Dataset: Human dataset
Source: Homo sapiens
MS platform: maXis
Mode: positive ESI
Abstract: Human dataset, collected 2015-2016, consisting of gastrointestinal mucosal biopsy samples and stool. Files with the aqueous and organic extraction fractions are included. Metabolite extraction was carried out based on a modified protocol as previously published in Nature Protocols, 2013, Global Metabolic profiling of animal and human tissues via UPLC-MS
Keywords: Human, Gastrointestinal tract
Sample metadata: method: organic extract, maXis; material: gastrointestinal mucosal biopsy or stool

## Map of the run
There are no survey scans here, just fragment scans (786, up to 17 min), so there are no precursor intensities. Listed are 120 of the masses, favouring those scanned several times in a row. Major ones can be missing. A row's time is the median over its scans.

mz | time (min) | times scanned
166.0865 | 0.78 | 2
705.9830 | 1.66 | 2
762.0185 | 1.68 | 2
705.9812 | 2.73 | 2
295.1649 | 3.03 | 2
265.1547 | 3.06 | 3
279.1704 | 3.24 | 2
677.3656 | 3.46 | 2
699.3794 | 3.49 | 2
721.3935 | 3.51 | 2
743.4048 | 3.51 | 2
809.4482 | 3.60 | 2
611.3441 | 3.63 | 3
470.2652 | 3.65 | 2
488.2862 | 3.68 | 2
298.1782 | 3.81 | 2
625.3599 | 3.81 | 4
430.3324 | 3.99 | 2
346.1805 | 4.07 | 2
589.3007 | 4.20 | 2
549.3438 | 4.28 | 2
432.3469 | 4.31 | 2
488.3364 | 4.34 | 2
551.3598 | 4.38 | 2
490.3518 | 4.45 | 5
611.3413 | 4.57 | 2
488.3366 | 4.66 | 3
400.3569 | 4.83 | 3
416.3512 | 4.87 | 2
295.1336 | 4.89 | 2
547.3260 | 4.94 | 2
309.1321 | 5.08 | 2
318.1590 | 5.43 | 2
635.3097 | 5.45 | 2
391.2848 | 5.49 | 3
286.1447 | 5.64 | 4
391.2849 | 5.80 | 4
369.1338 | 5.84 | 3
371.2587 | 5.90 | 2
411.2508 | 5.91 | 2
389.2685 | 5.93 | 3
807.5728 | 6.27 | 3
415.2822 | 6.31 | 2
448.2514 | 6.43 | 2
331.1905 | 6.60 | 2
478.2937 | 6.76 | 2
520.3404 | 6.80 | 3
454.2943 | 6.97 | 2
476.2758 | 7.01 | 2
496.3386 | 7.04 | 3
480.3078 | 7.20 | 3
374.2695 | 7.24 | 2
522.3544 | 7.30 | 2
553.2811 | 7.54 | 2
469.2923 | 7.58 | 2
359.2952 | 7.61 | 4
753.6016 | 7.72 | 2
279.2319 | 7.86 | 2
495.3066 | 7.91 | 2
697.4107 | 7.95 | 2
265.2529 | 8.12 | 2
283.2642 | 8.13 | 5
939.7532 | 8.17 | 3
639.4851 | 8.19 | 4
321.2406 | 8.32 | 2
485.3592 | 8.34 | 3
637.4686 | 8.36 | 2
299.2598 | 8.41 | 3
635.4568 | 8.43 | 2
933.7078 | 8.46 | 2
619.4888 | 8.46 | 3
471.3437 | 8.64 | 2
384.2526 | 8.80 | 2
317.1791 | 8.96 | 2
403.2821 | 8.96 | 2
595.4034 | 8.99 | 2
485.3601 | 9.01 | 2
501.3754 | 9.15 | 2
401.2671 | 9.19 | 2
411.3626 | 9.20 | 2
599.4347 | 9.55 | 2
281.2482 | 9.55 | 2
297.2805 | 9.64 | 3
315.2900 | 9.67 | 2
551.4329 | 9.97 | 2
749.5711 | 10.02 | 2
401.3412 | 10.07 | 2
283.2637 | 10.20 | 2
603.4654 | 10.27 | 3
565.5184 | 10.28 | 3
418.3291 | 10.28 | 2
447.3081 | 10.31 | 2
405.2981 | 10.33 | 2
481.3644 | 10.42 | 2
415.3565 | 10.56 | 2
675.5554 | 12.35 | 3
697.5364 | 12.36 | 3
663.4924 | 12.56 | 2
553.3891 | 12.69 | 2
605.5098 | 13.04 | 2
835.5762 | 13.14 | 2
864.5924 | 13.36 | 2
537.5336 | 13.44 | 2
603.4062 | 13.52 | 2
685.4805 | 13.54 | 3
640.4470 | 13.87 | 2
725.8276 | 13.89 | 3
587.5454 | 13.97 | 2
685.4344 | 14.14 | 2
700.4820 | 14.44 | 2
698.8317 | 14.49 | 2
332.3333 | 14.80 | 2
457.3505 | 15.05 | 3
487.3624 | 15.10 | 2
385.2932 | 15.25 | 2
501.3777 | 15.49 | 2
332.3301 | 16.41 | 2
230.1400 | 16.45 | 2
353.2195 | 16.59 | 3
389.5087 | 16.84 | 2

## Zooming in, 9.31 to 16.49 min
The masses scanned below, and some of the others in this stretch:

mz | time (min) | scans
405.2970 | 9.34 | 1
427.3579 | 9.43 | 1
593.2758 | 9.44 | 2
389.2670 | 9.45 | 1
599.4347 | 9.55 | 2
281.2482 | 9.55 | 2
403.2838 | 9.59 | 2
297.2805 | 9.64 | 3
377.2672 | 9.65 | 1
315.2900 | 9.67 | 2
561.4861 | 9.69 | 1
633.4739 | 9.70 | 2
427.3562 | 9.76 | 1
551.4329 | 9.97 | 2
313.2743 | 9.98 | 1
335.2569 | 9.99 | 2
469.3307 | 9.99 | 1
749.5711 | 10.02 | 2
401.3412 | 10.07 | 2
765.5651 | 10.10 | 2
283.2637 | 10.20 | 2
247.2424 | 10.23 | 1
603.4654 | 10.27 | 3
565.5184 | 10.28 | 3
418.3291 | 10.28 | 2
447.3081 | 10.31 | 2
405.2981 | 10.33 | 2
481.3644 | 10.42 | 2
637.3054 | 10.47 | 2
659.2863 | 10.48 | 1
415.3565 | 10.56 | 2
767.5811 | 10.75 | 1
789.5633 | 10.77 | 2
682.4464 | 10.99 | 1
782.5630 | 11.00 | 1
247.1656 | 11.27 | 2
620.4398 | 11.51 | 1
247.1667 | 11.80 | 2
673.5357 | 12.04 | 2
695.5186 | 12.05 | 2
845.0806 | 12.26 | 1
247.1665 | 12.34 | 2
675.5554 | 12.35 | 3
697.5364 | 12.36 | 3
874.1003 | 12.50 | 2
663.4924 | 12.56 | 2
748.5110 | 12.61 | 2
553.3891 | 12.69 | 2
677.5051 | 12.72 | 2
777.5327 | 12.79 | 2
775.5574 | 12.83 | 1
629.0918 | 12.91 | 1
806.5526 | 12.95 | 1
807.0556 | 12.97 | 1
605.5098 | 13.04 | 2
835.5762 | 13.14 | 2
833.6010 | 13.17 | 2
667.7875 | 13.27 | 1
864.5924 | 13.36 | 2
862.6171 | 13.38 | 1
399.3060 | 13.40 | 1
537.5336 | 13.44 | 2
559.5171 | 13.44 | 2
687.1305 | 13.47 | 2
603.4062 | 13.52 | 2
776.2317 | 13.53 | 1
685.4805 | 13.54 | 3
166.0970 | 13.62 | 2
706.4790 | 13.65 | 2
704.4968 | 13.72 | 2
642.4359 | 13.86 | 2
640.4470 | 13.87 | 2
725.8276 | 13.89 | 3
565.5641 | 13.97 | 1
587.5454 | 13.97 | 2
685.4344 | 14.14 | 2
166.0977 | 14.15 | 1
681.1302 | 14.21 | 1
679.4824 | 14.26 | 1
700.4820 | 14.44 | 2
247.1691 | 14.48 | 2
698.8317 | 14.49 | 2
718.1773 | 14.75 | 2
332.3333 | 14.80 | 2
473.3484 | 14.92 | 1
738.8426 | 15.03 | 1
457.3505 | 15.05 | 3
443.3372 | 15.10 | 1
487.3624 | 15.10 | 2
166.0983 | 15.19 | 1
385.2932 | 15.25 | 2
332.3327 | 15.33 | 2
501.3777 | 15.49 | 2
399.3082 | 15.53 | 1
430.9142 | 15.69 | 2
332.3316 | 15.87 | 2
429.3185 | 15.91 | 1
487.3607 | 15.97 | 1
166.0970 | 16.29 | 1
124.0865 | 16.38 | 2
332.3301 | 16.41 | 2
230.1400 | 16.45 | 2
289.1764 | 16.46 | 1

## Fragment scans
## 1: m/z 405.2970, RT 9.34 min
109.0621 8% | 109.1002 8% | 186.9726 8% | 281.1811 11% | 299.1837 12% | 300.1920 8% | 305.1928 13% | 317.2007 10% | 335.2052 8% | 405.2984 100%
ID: Best ion formula, uncertain: C23H42NaO4+. Another ion of the same compound would help confirm this.

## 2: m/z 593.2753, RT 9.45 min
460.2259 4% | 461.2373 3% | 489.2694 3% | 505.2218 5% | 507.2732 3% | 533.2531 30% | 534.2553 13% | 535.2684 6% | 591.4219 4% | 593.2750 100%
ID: Tentative formulas, best first: C27H46O12P+, score 0.28. Losses from the precursor: C2H4O2 to 533.2531, C3H2O3 to 507.2732.

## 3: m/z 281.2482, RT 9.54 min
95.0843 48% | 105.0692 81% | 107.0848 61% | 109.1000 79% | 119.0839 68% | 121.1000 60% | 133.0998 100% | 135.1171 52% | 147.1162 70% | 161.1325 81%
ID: Composition C18H33O2+; not identified further. Likely class: Fatty Acyls.
Peak formulas, by exact mass:
m/z 147.1162 C11H15+
m/z 135.1171 C10H15+
m/z 133.0998 C10H13+
m/z 121.1000 C9H13+
m/z 119.0839 C9H11+
m/z 109.1000 C8H13+
m/z 107.0848 C8H11+
m/z 105.0692 C8H9+
m/z 95.0843 C7H11+

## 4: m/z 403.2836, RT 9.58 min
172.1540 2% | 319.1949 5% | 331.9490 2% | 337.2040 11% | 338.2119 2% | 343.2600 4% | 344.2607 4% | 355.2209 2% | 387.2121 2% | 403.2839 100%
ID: Losses from the precursor: C2H4O2 to 343.2600. Fragments with one fitting formula: 172.1540 C7H18N5+.

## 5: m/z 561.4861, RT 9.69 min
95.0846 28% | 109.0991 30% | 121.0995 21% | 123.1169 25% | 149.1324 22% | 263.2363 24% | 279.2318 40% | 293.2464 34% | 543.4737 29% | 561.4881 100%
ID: Best ion formula, uncertain: C36H65O4+.
Peak formulas, by exact mass:
m/z 561.4881 C36H65O4+ precursor
m/z 543.4737 C36H63O3+ loss of H2O
m/z 293.2464 C19H33O2+
m/z 279.2318 C18H31O2+
m/z 263.2363 C18H31O+
m/z 149.1324 C11H17+
m/z 123.1169 C9H15+
m/z 121.0995 C9H13+
m/z 95.0846 C7H11+

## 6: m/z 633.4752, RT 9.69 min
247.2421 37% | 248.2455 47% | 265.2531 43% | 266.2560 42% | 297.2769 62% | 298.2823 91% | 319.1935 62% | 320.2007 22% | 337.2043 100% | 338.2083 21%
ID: Best ion formula, uncertain: C35H69O7S+.
Peak formulas, by exact mass:
m/z 337.2043 C16H33O5S+
m/z 319.1935 C16H31O4S+
m/z 297.2769 C19H37O2+
m/z 265.2531 C18H33O+
m/z 247.2421 C18H31+

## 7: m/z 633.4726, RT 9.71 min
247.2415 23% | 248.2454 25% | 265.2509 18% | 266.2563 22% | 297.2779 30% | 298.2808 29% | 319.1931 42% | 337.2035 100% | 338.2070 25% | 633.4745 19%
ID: Best ion formula, uncertain: C35H69O7S+.
Peak formulas, by exact mass:
m/z 633.4745 C35H69O7S+ precursor
m/z 337.2035 C16H33O5S+
m/z 319.1931 C16H31O4S+
m/z 297.2779 C19H37O2+
m/z 265.2509 C18H33O+
m/z 247.2415 C18H31+

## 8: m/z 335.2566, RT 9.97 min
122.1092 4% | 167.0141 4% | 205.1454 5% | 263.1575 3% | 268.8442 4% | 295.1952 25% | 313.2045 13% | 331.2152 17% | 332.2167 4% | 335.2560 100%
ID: Composition C19H36NaO3+; not identified further. Another ion of the same compound would help confirm this.

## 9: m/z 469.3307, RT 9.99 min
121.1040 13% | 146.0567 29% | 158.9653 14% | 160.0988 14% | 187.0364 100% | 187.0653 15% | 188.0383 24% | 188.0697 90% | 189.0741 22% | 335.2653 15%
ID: Not annotated.

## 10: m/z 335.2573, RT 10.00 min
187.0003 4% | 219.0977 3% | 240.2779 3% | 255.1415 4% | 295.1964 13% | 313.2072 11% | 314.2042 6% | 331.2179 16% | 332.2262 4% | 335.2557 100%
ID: Composition C19H36NaO3+; not identified further. Another ion of the same compound would help confirm this.

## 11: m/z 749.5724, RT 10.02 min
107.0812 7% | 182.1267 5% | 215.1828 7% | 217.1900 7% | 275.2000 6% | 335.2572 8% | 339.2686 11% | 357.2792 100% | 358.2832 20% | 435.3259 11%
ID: Best ion formula, uncertain: C48H77O6+.
Peak formulas, by exact mass:
m/z 435.3259 C30H43O2+
m/z 357.2792 C24H37O2+
m/z 339.2686 C24H35O+
m/z 335.2572 C21H35O3+
m/z 275.2000 C18H27O2+

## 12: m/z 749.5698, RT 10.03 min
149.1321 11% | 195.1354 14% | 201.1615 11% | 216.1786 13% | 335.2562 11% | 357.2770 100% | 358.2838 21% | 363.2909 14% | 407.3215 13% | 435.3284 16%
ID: Best ion formula, uncertain: C48H77O6+.
Peak formulas, by exact mass:
m/z 435.3284 C30H43O2+
m/z 363.2909 C23H39O3+
m/z 357.2770 C24H37O2+
m/z 335.2562 C21H35O3+
m/z 201.1615 C15H21+
m/z 149.1321 C11H17+

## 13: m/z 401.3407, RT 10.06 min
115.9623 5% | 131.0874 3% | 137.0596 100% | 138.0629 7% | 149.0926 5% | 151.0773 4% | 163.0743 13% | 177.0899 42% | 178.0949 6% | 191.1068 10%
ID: Best ion formula, uncertain: C27H45O2+. A better scan would help confirm this.
Possible structures for C27H44O2 [M+H]+ (probability):
2,8-dimethyl-2-(4,8,12-trimethyltridecyl)chromen-6-ol, Cc1cc(O)cc2c1OC(C)(CCCC(C)CCCC(C)CCCC(C)C)C=C2, p=12%
CC(C)=CCCC(C)CCCC(C)CCCC1(C)CCc2cc(O)cc(C)c2O1, p=10%
CC(=CCCC(C)CCCC1(C)CCc2cc(O)cc(C)c2O1)CCCC(C)C, p=5%
CC(=CCCC1(C)CCc2cc(O)cc(C)c2O1)CCCC(C)CCCC(C)C, p=4%
Cc1cc(O)cc2c1OC(C)(C=CCC(C)CCCC(C)CCCC(C)C)CC2, p=3%
none of these, p=66%
Peak formulas, by exact mass:
m/z 191.1068 C12H15O2+
m/z 177.0899 C11H13O2+
m/z 163.0743 C10H11O2+
m/z 137.0596 C8H9O2+

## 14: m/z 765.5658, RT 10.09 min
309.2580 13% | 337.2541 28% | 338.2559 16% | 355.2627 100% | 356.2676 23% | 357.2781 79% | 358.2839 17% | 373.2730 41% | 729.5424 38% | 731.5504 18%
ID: Best ion formula, uncertain: C48H77O7+.
Possible structures for C48H76O7 [M+H]+ (probability):
CC(CCC(=O)OC1CCC2(C)C(CCC3C2CC(O)C2(C)C(C(C)CCC(=O)O)CCC32)C1)C1CCC2C3CCC4CC(O)CCC4(C)C3CC(=O)C12C, p=14%
none of these, p=86%
Peak formulas, by exact mass:
m/z 729.5424 C48H73O5+ loss of 2 H2O
m/z 373.2730 C24H37O3+
m/z 357.2781 C24H37O2+
m/z 355.2627 C24H35O2+
m/z 337.2541 C24H33O+
m/z 309.2580 C23H33+

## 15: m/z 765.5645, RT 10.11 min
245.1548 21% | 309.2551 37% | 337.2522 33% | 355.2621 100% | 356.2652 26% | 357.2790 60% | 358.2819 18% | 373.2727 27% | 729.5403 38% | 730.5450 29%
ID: Best ion formula, uncertain: C48H77O7+.
Possible structures for C48H76O7 [M+H]+ (probability):
CC(CCC(=O)OC1CCC2(C)C(CCC3C2CC(O)C2(C)C(C(C)CCC(=O)O)CCC32)C1)C1CCC2C3CCC4CC(O)CCC4(C)C3CC(=O)C12C, p=14%
none of these, p=86%
Peak formulas, by exact mass:
m/z 729.5403 C48H73O5+ loss of 2 H2O
m/z 373.2727 C24H37O3+
m/z 357.2790 C24H37O2+
m/z 355.2621 C24H35O2+
m/z 337.2522 C24H33O+
m/z 309.2551 C23H33+
m/z 245.1548 C16H21O2+

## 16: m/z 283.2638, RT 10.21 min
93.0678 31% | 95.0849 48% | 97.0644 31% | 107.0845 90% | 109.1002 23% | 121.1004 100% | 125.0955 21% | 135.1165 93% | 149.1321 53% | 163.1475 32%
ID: Tentative formulas, best first: C18H35O2+, score 0.85. If right, neutral C18H34O2, [M+H]+. Under C18H35O2+: fragment formulas: 149.1321 C11H17+, 135.1165 C10H15+, 125.0955 C8H13O+, 121.1004 C9H13+, 109.1002 C8H13+, 107.0845 C8H11+, 97.0644 C6H9O+, 95.0849 C7H11+.

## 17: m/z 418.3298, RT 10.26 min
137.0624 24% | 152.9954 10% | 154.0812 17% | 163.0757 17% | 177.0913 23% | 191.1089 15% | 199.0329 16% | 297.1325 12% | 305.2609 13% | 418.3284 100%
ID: Composition C26H44NO3+; not identified further. A better scan would help confirm this.

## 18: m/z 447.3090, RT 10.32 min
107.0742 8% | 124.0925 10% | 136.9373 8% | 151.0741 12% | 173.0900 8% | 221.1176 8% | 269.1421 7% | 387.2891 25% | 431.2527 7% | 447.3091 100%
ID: Losses from the precursor: C2H4O2 to 387.2891.

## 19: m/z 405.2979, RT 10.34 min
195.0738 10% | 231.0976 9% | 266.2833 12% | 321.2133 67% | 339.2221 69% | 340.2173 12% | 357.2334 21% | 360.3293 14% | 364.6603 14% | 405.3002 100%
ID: Best ion formula, uncertain: C25H41O4+. A better scan would help confirm this. Much of the strong signal is not assigned to this ion.

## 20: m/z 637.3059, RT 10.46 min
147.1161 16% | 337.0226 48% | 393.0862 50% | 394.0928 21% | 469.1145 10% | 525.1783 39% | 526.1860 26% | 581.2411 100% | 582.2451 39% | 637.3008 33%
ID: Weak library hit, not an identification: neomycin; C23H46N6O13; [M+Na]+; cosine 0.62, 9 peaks. Losses from the precursor: C4H8 to 581.2411.

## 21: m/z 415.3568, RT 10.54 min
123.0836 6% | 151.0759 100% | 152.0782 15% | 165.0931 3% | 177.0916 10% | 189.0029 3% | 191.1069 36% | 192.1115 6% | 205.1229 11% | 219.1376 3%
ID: Best ion formula, uncertain: C28H47O2+. A better scan would help confirm this.
Possible structures for C28H46O2 [M+H]+ (probability):
CC(C)=CCCC(C)CCCC(C)CCCC1(C)CCc2cc(O)c(C)c(C)c2O1, p=11%
CC(C)=CCCC(C)CCCC(C)CCCC1(C)CCc2c(C)c(O)cc(C)c2O1, p=4%
CC(=CCCC(C)CCCC1(C)CCc2c(C)c(O)cc(C)c2O1)CCCC(C)C, p=4%
CC(=CCCC(C)CCCC1(C)CCc2cc(O)c(C)c(C)c2O1)CCCC(C)C, p=4%
CC(=CCCC1(C)CCc2cc(O)c(C)c(C)c2O1)CCCC(C)CCCC(C)C, p=3%
none of these, p=74%
Peak formulas, by exact mass:
m/z 205.1229 C13H17O2+
m/z 191.1069 C12H15O2+
m/z 177.0916 C11H13O2+
m/z 151.0759 C9H11O2+

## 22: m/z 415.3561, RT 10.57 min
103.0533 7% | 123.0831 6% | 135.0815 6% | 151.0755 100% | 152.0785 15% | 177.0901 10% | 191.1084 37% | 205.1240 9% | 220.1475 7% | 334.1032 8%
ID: Best ion formula, uncertain: C28H47O2+.
Possible structures for C28H46O2 [M+H]+ (probability):
CC(C)=CCCC(C)CCCC(C)CCCC1(C)CCc2cc(O)c(C)c(C)c2O1, p=8%
CC(=CCCC1(C)CCc2cc(O)c(C)c(C)c2O1)CCCC(C)CCCC(C)C, p=5%
CC(=CCCC(C)CCCC1(C)CCc2cc(O)c(C)c(C)c2O1)CCCC(C)C, p=4%
CC(C)=CCCC(C)CCCC(C)CCCC1(C)CCc2c(C)c(O)cc(C)c2O1, p=4%
CC(=CCCC(C)CCCC1(C)CCc2c(C)c(O)cc(C)c2O1)CCCC(C)C, p=3%
none of these, p=76%
Peak formulas, by exact mass:
m/z 177.0901 C11H13O2+
m/z 151.0755 C9H11O2+
m/z 135.0815 C9H11O+
m/z 103.0533 C8H7+

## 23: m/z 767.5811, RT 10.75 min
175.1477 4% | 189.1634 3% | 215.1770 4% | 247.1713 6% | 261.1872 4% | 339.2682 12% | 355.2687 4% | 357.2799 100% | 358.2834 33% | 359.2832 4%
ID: Likely formula C48H78O7 ([M+H]+, ion C48H79O7+). Likely class: Steroids and steroid derivatives.
Possible structures for C48H78O7 [M+H]+ (probability):
CC(CCC(=O)OC1CCC2(C)C(C1)CC(O)C1C2CCC2(C)C(C(C)CCC(=O)O)CCC12)C1CCC2C3C(O)CC4CC(O)CCC4(C)C3CCC12C, p=12%
CC(CCC(=O)OC1CCC2(C)C(CCC3C2CC(O)C2(C)C(C(C)CCC(=O)O)CCC32)C1)C1CCC2C3CCC4CC(O)CCC4(C)C3CC(O)C12C, p=8%
CC(CCC(=O)O)C1CCC2C3C(O)CC4CC(OC(=O)CCC(C)C5CCC6C7CCC8CC(O)CCC8(C)C7CC(O)C56C)CCC4(C)C3CCC12C, p=3%
CC(CCC(=O)OC1CCC2(C)C(C1)CC(O)C1C2CCC2(C)C(C(C)CCC(=O)O)CCC12)C1CCC2C3CC(O)C4CC(O)CCC4(C)C3CCC12C, p=3%
CC(CCC(=O)OC1CC2CC(O)CCC2(C)C2CCC3(C)C(C(C)CCC(=O)O)CCC3C12)C1CCC2C3C(O)CC4CC(O)CCC4(C)C3CCC12C, p=3%
none of these, p=71%
Peak formulas, by exact mass:
m/z 357.2799 C24H37O2+
m/z 339.2682 C24H35O+

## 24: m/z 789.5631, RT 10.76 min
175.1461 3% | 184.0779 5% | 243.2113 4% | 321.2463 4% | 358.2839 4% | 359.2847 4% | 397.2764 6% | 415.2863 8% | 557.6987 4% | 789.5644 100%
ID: Comes out with scan 23, and the two masses fit one molecule, C48H78O7, as [M+H]+ there and [M+Na]+ here. So this ion is probably C48H78NaO7+.

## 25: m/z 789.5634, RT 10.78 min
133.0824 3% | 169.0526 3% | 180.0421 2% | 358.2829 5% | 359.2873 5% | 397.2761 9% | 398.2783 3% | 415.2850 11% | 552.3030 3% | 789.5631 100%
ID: Elutes with scan 23, and together they fit one molecule, C48H78O7, as [M+H]+ there and [M+Na]+ here. That would make the ion C48H78NaO7+.

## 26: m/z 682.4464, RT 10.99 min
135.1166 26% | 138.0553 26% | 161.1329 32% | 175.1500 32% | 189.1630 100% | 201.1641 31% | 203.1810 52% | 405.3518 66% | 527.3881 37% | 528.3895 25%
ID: [M+H]+ of C44H59NO5; a weak lead is 7-Epizucchini factor A, CC1(COC(=O)c2ccccc2)CCC2(C)CCC3(C)C4=C(CCC3(C)C2C1)C1(C)CCC(OC(=O)c2ccc(N)cc2)C(C)(C)C1CC4O or something close to it.
Possible structures for C44H59NO5 [M+H]+ (probability):
7-Epizucchini factor A, CC1(COC(=O)c2ccccc2)CCC2(C)CCC3(C)C4=C(CCC3(C)C2C1)C1(C)CCC(OC(=O)c2ccc(N)cc2)C(C)(C)C1CC4O, p=24%
none of these, p=76%
Peak formulas, by exact mass:
m/z 527.3881 C37H51O2+
m/z 405.3518 C30H45+
m/z 201.1641 C15H21+
m/z 189.1630 C14H21+
m/z 161.1329 C12H17+
m/z 138.0553 C7H8NO2+
m/z 135.1166 C10H15+

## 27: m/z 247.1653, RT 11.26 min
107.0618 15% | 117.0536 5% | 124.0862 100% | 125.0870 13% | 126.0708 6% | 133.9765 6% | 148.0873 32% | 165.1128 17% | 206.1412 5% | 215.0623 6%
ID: Possibly a dimer of the ion at 124.0862. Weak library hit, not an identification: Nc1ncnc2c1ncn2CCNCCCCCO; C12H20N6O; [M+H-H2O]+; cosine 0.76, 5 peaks.

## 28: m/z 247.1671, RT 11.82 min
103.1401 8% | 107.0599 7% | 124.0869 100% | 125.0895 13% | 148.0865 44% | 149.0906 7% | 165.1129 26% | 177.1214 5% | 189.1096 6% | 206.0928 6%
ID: Possibly a dimer of the ion at 124.0869. Tentative formulas, best first: C16H23O2+, score 0.13.

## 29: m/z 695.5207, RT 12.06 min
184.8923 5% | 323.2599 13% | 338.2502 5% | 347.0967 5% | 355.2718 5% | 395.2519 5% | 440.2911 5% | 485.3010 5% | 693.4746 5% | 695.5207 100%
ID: Composition C42H72NaO6+; not identified further. Another ion of the same compound would help confirm this.

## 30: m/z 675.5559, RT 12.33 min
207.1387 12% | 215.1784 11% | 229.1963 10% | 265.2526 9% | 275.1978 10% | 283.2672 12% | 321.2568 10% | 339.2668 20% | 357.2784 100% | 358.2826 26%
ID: Best ion formula, uncertain: C42H75O6+.
Peak formulas, by exact mass:
m/z 357.2784 C24H37O2+
m/z 339.2668 C24H35O+
m/z 321.2568 C24H33+
m/z 275.1978 C18H27O2+
m/z 265.2526 C18H33O+
m/z 229.1963 C17H25+
m/z 215.1784 C16H23+
m/z 207.1387 C13H19O2+

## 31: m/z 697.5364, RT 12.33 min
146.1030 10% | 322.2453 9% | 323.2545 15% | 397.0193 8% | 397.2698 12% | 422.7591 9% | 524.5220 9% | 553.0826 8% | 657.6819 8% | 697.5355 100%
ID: Best ion formula, uncertain: C42H74NaO6+. Another ion of the same compound would help confirm this.

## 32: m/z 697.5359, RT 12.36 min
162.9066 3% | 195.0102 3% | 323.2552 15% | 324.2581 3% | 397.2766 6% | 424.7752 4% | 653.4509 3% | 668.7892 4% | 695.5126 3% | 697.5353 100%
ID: Best ion formula, uncertain: C42H74NaO6+. Another ion of the same compound would help confirm this.

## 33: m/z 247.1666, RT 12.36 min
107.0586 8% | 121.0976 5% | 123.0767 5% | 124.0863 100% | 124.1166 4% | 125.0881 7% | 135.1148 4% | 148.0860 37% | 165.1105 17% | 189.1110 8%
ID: Best ion formula, uncertain: C16H23O2+. A better scan would help confirm this. Much of the strong signal is not assigned to this ion.

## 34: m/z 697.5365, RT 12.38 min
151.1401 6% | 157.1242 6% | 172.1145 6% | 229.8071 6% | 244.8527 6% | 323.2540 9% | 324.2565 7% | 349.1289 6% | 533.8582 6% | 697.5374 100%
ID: Best ion formula, uncertain: C42H74NaO6+. Another ion of the same compound would help confirm this.

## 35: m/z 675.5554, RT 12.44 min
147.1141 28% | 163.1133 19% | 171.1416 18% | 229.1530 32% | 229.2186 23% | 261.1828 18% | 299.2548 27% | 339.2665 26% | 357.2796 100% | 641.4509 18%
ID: Best ion formula, uncertain: C42H75O6+. A better scan would help confirm this. Much of the strong signal is not assigned to this ion.

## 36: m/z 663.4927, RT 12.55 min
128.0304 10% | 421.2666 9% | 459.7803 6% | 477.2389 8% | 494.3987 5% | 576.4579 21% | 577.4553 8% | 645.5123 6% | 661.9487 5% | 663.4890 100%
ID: [M+Na]+ of C36H68N2O7; a weak lead is CCCCCCCCCCCC(=O)OC(CCCCCCCCCC)CCCCCCCC(=O)NCC(=O)NC(CO)C(=O)O or something close to it. Likely class: Carboxylic acids and derivatives. Another ion of the same compound would help confirm this.
Peak formulas, by exact mass:
m/z 663.4890 C36H68N2NaO7+ precursor
m/z 494.3987 C33H52NO2+
m/z 421.2666 C21H38N2NaO5+
m/z 128.0304 C3H7NNaO3+

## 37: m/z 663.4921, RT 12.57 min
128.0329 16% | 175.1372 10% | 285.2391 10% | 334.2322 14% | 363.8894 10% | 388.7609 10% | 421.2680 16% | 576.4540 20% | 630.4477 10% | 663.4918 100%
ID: [M+Na]+ of C36H68N2O7; a weak lead is CCCCCCCCCCCC(=O)OC(CCCCCCCCCC)CCCCCCCC(=O)NCC(=O)NC(CO)C(=O)O or something close to it. Likely class: Carboxylic acids and derivatives. Another ion of the same compound would help confirm this.
Peak formulas, by exact mass:
m/z 663.4918 C36H68N2NaO7+ precursor
m/z 576.4540 C33H63NNaO5+ loss of C3H5NO2
m/z 421.2680 C21H38N2NaO5+
m/z 334.2322 C18H33NNaO3+
m/z 285.2391 C17H33O3+

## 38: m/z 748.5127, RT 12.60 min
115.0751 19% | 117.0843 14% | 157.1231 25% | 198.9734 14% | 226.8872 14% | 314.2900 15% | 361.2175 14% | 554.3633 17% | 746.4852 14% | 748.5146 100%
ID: Tentatively the lipid PS 33:1 (C39H74NO10P, [M+H]+).

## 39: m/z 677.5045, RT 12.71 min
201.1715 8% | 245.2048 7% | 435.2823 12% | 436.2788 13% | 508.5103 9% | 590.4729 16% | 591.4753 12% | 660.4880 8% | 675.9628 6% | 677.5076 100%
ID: Best ion formula, uncertain: C37H70N2NaO7+. This spectrum alone may not be enough to confirm it.
Possible structures for C37H70N2O7 [M+Na]+ (probability):
CC(C)CCCCCCCCCCCC(=O)OC(CCCCCCCCCCCC(C)C)CC(=O)NCC(=O)NC(CO)C(=O)O, p=26%
NAGlySer 15:0/17:0, CCCCCCCCCCCCCCC(=O)OC(CCCCCCCC)CCCCCCCC(=O)NCC(=O)NC(CO)C(=O)O, p=4%
CCCC(C)CCCCCCCCCC(CC(=O)NCC(=O)NC(CO)C(=O)O)OC(=O)CCCCCCCCCCCC(C)C, p=3%
none of these, p=67%
Peak formulas, by exact mass:
m/z 677.5076 C37H70N2NaO7+ precursor
m/z 591.4753 C35H63N2O5+
m/z 508.5103 C33H66NO2+
m/z 435.2823 C22H40N2NaO5+

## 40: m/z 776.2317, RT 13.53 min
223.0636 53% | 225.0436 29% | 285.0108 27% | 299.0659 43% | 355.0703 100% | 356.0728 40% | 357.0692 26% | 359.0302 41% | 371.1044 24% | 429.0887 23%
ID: Reads as siloxane background ion. A better scan would help confirm this.

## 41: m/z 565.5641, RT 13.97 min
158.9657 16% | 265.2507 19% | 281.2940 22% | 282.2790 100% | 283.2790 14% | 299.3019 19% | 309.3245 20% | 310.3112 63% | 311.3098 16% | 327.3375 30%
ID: Best ion formula, uncertain: C36H73N2O2+. Another ion of the same compound would help confirm this.
Peak formulas, by exact mass:
m/z 327.3375 C20H43N2O+
m/z 310.3112 C20H40NO+
m/z 309.3245 C20H41N2+
m/z 282.2790 C18H36NO+
m/z 281.2940 C18H37N2+
m/z 265.2507 C18H33O+

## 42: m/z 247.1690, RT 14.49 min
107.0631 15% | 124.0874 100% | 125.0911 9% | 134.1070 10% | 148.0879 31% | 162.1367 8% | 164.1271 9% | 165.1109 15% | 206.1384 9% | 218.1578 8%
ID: Best ion formula, uncertain: C16H23O2+.

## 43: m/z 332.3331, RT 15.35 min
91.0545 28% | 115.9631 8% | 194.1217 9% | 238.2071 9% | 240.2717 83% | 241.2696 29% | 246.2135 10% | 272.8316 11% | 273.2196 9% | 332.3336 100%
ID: Best ion formula, uncertain: C23H42N+. A better scan would help confirm this.

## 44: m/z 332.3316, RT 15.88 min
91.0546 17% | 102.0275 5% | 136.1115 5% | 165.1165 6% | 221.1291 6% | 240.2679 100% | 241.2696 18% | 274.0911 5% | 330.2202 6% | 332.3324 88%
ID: Likely Benzyl-dimethyl-tetradecylammonium, CCCCCCCCCCCCCC[N+](C)(C)Cc1ccccc1 or a close isomer (C23H42N, [M]+). A better scan would help confirm this.
Peak formulas, by exact mass:
m/z 332.3324 C23H42N+ precursor
m/z 240.2679 C16H34N+ loss of C7H8
m/z 136.1115 C9H14N+
m/z 91.0546 C7H7+

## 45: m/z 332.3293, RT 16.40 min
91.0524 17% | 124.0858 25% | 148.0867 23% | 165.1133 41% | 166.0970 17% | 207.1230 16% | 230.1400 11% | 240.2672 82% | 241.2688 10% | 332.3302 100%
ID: [M]+ of C23H42N; a weak lead is Benzyl-dimethyl-tetradecylammonium, CCCCCCCCCCCCCC[N+](C)(C)Cc1ccccc1 or something close to it.

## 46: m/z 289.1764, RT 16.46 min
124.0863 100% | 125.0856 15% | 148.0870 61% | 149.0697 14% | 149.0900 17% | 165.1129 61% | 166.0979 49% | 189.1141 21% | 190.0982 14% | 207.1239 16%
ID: Not annotated.

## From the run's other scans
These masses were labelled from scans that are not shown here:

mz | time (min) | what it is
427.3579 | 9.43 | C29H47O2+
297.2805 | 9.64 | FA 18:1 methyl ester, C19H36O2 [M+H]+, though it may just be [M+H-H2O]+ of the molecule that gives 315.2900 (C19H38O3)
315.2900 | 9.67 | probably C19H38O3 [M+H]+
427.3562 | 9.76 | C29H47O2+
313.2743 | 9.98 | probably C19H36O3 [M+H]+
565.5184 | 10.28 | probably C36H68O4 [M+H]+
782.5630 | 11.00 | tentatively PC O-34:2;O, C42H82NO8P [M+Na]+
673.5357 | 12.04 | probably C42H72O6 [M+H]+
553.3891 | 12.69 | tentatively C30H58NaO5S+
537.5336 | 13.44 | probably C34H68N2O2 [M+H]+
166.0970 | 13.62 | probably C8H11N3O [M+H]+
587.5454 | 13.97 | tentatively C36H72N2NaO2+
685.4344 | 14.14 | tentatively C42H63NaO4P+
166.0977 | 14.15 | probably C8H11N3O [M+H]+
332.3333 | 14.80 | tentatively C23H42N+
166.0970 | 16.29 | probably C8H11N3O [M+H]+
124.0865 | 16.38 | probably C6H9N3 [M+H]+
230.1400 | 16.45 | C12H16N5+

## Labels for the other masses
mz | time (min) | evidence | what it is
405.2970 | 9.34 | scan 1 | tentatively C23H42NaO4+
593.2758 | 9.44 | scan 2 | unassigned
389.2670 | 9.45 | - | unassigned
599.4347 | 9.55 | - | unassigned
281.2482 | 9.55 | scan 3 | C18H33O2+
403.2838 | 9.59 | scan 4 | unassigned
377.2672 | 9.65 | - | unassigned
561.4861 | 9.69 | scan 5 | tentatively C36H65O4+
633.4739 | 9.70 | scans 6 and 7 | tentatively C35H69O7S+
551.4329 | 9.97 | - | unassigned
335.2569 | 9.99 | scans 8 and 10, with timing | probably [M+Na]+ of the molecule that gives 313.2743 (C19H36O3)
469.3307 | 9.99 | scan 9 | unassigned
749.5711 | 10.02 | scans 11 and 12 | tentatively C48H77O6+
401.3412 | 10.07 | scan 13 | tentatively C27H45O2+
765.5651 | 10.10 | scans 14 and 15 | tentatively C48H77O7+
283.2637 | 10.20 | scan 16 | unassigned
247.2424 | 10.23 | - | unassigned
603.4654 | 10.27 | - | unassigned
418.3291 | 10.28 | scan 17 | probably C26H44NO3+
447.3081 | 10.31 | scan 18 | unassigned
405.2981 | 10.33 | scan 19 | tentatively C25H41O4+ (the spectrum may be mixed)
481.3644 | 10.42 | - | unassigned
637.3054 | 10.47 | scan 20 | unassigned
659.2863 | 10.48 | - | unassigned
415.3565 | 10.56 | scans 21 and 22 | tentatively C28H47O2+
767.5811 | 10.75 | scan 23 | probably C48H78O7 [M+H]+
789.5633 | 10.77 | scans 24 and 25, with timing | probably [M+Na]+ of the molecule that gives 767.5811 (C48H78O7)
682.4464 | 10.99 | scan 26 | tentatively 7-Epizucchini factor A or an isomer, C44H59NO5 [M+H]+
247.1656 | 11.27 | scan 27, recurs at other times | unassigned (perhaps background, or a peak's tail)
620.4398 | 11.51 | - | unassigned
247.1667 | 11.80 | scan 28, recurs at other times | unassigned (perhaps background, or a peak's tail)
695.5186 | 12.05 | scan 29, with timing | probably [M+Na]+ of the molecule that gives 673.5357 (C42H72O6)
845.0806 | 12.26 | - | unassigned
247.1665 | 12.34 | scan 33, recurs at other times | tentatively C16H23O2+ (the spectrum may be mixed) (perhaps background, or a peak's tail)
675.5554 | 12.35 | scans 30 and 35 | tentatively C42H75O6+
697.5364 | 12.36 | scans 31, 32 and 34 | tentatively C42H74NaO6+
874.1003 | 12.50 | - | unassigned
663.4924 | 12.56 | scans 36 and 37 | tentatively CCCCCCCCCCCC(=O)OC(CCCCCCCCCC)CCCCCCCC(=O)NCC(=O)NC(CO)C(=O)O or an isomer, C36H68N2O7 [M+Na]+
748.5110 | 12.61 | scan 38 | tentatively PS 33:1, C39H74NO10P [M+H]+
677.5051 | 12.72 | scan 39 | tentatively C37H70N2NaO7+
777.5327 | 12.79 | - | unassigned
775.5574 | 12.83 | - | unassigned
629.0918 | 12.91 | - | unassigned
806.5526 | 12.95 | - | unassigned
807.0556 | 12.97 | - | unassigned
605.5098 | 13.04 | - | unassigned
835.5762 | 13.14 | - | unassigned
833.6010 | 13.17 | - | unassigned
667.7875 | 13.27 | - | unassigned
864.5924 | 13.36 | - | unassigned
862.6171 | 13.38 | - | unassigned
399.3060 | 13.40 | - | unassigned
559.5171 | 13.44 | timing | probably [M+Na]+ of the molecule that gives 537.5336 (C34H68N2O2)
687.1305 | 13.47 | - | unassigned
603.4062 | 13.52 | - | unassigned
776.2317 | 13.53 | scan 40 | probably a siloxane background ion
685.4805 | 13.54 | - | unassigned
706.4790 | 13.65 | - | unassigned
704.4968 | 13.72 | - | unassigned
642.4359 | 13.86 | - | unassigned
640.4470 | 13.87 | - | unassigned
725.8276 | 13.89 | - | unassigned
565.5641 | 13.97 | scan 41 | tentatively C36H73N2O2+
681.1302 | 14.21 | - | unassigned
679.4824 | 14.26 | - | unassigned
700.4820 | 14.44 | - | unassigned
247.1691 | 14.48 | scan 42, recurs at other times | tentatively C16H23O2+ (perhaps background, or a peak's tail)
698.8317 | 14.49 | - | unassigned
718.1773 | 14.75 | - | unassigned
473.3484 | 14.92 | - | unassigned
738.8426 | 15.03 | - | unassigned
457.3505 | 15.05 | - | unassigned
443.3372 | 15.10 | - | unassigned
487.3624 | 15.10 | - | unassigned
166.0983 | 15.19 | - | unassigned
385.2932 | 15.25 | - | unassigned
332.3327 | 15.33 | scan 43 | tentatively C23H42N+
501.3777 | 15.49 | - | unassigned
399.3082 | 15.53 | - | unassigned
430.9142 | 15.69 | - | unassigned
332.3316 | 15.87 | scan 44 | likely Benzyl-dimethyl-tetradecylammonium or an isomer, C23H42N [M]+, usually a lab contaminant
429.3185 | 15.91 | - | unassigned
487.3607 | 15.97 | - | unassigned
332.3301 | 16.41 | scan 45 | tentatively Benzyl-dimethyl-tetradecylammonium or an isomer, C23H42N [M]+, usually a lab contaminant
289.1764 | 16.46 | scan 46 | unassigned

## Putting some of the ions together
- At 9.98 min, 2 masses probably come from one molecule, C19H36O3: 313.2743 [M+H]+ and 335.2569 [M+Na]+.
- At 10.75 min, 2 masses probably come from one molecule, C48H78O7: 767.5811 [M+H]+ and 789.5633 [M+Na]+.
- At 12.04 min, 2 masses probably come from one molecule, C42H72O6: 673.5357 [M+H]+ and 695.5186 [M+Na]+.
- At 13.44 min, 2 masses probably come from one molecule, C34H68N2O2: 537.5336 [M+H]+ and 559.5171 [M+Na]+.